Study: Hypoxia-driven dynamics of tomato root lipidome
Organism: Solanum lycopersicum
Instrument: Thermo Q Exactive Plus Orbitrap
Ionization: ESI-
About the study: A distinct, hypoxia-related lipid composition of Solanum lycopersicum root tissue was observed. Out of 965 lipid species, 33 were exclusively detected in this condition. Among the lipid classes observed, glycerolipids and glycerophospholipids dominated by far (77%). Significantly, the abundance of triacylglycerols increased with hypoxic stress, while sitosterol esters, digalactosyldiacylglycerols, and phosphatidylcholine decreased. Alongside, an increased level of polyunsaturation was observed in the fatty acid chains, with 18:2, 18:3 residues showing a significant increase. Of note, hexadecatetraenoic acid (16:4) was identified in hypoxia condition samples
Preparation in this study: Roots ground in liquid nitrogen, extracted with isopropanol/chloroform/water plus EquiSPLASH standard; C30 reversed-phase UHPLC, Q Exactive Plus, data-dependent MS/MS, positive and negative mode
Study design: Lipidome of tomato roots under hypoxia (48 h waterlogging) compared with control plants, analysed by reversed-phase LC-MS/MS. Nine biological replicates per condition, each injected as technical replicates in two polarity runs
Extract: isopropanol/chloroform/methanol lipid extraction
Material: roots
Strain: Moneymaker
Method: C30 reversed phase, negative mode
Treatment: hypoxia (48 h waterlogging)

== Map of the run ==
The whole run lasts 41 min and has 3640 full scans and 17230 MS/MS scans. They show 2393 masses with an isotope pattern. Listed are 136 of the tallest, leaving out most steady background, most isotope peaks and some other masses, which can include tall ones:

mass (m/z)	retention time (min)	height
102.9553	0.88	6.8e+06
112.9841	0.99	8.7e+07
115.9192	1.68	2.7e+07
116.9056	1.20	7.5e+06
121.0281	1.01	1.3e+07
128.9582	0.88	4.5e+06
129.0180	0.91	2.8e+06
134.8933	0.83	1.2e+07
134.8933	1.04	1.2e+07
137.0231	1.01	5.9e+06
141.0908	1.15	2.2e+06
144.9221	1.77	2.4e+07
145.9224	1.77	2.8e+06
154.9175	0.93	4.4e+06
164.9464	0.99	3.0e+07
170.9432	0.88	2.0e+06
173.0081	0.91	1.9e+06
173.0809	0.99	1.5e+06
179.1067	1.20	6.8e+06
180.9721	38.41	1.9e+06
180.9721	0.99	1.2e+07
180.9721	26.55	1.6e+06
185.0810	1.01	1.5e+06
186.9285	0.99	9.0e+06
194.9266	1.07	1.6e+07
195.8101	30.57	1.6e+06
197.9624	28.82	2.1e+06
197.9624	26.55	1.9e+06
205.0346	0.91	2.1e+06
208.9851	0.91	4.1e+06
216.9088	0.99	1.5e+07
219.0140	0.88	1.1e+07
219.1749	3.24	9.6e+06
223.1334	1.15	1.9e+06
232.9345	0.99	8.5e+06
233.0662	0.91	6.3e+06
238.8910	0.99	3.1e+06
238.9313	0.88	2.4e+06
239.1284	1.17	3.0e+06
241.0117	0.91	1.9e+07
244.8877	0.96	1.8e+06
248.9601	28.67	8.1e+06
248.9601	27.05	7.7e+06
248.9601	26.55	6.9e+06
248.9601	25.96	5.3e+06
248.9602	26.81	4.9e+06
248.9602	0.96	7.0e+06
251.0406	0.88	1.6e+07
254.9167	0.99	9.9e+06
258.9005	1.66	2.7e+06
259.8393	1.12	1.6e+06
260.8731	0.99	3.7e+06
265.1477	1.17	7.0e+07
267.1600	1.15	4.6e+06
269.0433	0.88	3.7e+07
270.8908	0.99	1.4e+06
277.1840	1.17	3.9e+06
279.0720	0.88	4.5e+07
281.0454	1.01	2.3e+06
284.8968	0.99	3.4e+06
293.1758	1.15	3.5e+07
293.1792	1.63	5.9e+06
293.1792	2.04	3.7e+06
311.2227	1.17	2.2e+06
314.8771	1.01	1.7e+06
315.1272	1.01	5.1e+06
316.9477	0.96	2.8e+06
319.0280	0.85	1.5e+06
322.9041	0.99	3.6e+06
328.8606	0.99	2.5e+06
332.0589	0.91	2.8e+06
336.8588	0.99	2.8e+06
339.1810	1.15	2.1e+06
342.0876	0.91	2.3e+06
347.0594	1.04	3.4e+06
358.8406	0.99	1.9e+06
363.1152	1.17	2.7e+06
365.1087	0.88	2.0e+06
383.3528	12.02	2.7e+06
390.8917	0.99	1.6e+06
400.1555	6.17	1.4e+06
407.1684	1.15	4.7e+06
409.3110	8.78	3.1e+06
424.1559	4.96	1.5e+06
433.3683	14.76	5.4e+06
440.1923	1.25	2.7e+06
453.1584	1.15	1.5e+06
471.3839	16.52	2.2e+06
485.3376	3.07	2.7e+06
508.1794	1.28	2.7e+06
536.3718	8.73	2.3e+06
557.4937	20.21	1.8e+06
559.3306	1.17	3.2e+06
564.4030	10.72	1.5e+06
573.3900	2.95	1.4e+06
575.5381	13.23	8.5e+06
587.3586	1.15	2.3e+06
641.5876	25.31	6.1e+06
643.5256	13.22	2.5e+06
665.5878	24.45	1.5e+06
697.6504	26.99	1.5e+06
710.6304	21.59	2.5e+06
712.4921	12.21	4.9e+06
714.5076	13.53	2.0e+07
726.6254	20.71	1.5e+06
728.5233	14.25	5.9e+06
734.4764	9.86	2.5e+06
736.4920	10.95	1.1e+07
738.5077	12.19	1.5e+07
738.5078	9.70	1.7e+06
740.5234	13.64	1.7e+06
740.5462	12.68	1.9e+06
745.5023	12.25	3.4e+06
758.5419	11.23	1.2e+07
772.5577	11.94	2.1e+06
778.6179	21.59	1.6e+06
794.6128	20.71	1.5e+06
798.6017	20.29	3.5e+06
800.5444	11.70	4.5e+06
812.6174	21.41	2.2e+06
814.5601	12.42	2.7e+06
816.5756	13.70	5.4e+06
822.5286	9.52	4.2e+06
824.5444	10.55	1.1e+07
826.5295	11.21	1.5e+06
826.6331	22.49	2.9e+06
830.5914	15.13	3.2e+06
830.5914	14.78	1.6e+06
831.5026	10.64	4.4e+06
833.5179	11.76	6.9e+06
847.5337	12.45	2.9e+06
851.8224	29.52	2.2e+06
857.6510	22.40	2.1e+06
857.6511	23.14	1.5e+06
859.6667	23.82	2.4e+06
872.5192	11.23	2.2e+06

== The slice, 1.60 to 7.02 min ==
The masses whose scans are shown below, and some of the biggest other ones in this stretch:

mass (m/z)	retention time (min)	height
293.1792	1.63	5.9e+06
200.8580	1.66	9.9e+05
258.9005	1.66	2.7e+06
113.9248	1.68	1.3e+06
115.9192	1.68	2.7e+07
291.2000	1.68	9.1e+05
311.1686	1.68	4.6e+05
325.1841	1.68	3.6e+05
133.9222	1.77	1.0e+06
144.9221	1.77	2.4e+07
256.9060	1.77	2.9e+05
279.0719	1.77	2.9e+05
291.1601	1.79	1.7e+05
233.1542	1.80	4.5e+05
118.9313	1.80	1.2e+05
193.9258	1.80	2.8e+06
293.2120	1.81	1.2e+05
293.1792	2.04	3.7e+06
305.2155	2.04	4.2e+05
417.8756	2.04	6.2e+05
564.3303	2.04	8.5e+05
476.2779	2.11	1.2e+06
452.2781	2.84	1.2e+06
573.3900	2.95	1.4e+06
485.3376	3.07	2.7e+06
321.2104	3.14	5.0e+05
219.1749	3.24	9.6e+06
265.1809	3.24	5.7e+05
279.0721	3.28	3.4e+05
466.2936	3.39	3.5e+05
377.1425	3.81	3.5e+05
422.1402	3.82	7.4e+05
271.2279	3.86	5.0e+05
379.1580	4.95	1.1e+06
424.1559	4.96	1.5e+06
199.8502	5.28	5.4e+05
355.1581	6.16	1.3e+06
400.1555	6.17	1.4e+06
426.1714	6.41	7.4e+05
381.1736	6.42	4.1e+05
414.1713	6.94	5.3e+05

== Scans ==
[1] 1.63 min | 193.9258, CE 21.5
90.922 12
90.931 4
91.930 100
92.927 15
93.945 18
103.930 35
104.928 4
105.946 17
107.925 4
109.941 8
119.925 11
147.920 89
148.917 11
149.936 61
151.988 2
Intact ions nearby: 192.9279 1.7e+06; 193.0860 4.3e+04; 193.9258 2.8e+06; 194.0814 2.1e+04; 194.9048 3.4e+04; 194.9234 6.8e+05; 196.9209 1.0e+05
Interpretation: Likely inorganic or metal-containing ion. (p = 0.80)

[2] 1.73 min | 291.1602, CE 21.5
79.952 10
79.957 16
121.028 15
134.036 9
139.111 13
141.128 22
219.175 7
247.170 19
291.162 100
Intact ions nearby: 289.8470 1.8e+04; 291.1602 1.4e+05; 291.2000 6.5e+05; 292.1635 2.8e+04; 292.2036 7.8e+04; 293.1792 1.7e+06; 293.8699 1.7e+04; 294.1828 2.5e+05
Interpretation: Best ion formula, uncertain: C17H23O4-. A better scan would help confirm this. The spectrum may be mixed.

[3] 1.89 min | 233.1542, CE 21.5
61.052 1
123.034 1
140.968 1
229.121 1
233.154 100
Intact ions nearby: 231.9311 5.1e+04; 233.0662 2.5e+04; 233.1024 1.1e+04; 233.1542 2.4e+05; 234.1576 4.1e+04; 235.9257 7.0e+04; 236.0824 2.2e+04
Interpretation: Best ion formula, uncertain: C15H21O2-. Possibly formed in the source.

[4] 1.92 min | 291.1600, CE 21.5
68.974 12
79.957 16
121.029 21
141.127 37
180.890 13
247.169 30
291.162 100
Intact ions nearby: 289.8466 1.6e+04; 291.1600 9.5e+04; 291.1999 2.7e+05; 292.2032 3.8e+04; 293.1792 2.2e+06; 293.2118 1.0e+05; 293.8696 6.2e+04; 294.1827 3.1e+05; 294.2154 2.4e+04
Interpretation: Best ion formula, uncertain: C17H23O4-. The spectrum may be mixed.

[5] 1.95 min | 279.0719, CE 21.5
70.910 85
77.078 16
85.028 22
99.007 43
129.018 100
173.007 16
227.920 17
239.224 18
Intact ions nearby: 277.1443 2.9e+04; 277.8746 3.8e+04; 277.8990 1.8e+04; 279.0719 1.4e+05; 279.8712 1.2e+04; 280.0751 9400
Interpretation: Best ion formula, uncertain: C10H15O9-. A better scan would help confirm this.

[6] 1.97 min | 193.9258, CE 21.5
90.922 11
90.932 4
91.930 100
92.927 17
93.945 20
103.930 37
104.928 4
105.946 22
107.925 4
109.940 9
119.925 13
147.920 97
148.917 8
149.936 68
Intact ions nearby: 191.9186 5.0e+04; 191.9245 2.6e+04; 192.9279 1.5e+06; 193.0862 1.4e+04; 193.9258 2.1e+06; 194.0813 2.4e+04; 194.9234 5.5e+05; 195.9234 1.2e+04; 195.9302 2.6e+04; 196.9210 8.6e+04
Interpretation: Likely inorganic or metal-containing ion. (p = 0.80)

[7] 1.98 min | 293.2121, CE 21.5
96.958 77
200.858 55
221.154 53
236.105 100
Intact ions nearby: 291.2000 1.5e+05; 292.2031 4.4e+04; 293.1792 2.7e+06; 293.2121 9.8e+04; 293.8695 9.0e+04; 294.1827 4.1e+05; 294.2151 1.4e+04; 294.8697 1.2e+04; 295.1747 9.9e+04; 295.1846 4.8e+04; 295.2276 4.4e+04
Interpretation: The ion is C18H29O3-. A better scan would help confirm this. The spectrum may be mixed.

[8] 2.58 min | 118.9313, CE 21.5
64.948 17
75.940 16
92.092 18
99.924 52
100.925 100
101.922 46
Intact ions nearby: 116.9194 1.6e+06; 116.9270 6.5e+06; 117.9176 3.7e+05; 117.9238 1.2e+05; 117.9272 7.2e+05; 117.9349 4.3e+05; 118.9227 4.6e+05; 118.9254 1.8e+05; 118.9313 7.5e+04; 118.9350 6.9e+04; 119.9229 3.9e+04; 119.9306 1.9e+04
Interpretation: Likely inorganic or metal-containing ion. (p = 0.80) The spectrum may be mixed.

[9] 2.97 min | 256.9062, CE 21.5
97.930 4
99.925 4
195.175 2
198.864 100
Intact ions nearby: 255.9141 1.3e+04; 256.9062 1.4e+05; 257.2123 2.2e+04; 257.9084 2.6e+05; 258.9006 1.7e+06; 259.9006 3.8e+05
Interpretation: Likely inorganic or metal-containing ion. A better scan would help confirm this. (p = 0.78)

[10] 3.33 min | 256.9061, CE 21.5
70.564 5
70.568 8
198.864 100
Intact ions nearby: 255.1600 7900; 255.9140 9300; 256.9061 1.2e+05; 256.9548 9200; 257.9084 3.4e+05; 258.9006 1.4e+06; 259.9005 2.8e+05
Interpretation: Likely inorganic or metal-containing ion. A better scan would help confirm this. (p = 0.78)

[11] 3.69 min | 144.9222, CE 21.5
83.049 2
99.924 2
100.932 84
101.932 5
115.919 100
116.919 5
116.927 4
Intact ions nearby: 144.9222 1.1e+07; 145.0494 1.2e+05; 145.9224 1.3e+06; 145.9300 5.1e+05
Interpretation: Likely inorganic or metal-containing ion. (p = 0.80)

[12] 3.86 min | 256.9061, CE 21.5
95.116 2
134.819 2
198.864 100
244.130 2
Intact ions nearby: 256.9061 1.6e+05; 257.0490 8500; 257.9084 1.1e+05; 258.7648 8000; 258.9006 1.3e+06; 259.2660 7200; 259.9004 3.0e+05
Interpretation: Likely inorganic or metal-containing ion. (p = 0.65)

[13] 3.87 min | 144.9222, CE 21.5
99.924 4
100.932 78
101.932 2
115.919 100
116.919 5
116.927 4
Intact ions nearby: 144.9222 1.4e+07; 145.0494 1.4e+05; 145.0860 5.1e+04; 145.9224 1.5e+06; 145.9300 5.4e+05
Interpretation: Likely inorganic or metal-containing ion. (p = 0.80)

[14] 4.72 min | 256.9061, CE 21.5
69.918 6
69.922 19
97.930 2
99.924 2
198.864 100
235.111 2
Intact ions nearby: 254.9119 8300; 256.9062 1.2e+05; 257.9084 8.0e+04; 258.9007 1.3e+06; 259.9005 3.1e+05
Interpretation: Likely inorganic or metal-containing ion. (p = 0.80)

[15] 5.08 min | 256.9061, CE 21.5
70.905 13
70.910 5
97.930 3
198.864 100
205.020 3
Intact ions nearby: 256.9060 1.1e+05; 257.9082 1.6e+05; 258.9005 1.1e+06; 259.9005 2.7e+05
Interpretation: Likely inorganic or metal-containing ion. A better scan would help confirm this. (p = 0.78)

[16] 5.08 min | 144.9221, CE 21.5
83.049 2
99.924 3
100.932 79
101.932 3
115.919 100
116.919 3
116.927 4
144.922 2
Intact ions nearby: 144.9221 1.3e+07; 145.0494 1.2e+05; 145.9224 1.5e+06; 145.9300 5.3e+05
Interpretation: Likely inorganic or metal-containing ion. (p = 0.80)

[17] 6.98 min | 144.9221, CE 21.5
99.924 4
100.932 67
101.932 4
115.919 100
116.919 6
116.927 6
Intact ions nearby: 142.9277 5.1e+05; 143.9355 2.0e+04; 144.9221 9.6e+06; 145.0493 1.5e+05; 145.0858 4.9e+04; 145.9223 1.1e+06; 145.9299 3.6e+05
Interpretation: Likely inorganic or metal-containing ion. (p = 0.80)

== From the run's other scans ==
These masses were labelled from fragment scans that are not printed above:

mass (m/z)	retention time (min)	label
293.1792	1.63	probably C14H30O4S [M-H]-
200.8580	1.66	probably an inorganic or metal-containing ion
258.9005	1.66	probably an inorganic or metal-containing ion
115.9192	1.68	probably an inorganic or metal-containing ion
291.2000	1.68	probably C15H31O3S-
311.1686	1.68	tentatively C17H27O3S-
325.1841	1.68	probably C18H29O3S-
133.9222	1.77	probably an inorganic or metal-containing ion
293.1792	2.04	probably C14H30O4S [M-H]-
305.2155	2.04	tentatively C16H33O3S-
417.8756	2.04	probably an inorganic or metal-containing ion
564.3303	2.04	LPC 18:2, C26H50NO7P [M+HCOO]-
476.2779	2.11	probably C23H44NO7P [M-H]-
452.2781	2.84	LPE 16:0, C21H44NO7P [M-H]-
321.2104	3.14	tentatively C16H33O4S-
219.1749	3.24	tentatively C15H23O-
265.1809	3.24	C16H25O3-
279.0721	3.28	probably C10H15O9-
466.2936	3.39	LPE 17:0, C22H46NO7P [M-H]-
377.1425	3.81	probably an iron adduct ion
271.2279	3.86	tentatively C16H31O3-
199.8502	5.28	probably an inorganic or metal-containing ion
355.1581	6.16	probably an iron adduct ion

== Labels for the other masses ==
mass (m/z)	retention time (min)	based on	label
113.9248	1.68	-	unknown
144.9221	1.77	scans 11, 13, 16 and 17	probably an inorganic or metal-containing ion
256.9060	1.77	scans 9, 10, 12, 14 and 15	probably an inorganic or metal-containing ion
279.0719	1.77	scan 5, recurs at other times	tentatively C10H15O9- (perhaps background, or a peak's tail)
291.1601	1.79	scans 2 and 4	tentatively C17H23O4- (the spectrum may be mixed)
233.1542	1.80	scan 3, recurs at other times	tentatively C15H21O2- (perhaps background, or a peak's tail)
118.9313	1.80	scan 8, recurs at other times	probably an inorganic or metal-containing ion (perhaps background, or a peak's tail)
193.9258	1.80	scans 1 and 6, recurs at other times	probably an inorganic or metal-containing ion (perhaps background, or a peak's tail)
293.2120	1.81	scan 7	probably C18H29O3- (the spectrum may be mixed)
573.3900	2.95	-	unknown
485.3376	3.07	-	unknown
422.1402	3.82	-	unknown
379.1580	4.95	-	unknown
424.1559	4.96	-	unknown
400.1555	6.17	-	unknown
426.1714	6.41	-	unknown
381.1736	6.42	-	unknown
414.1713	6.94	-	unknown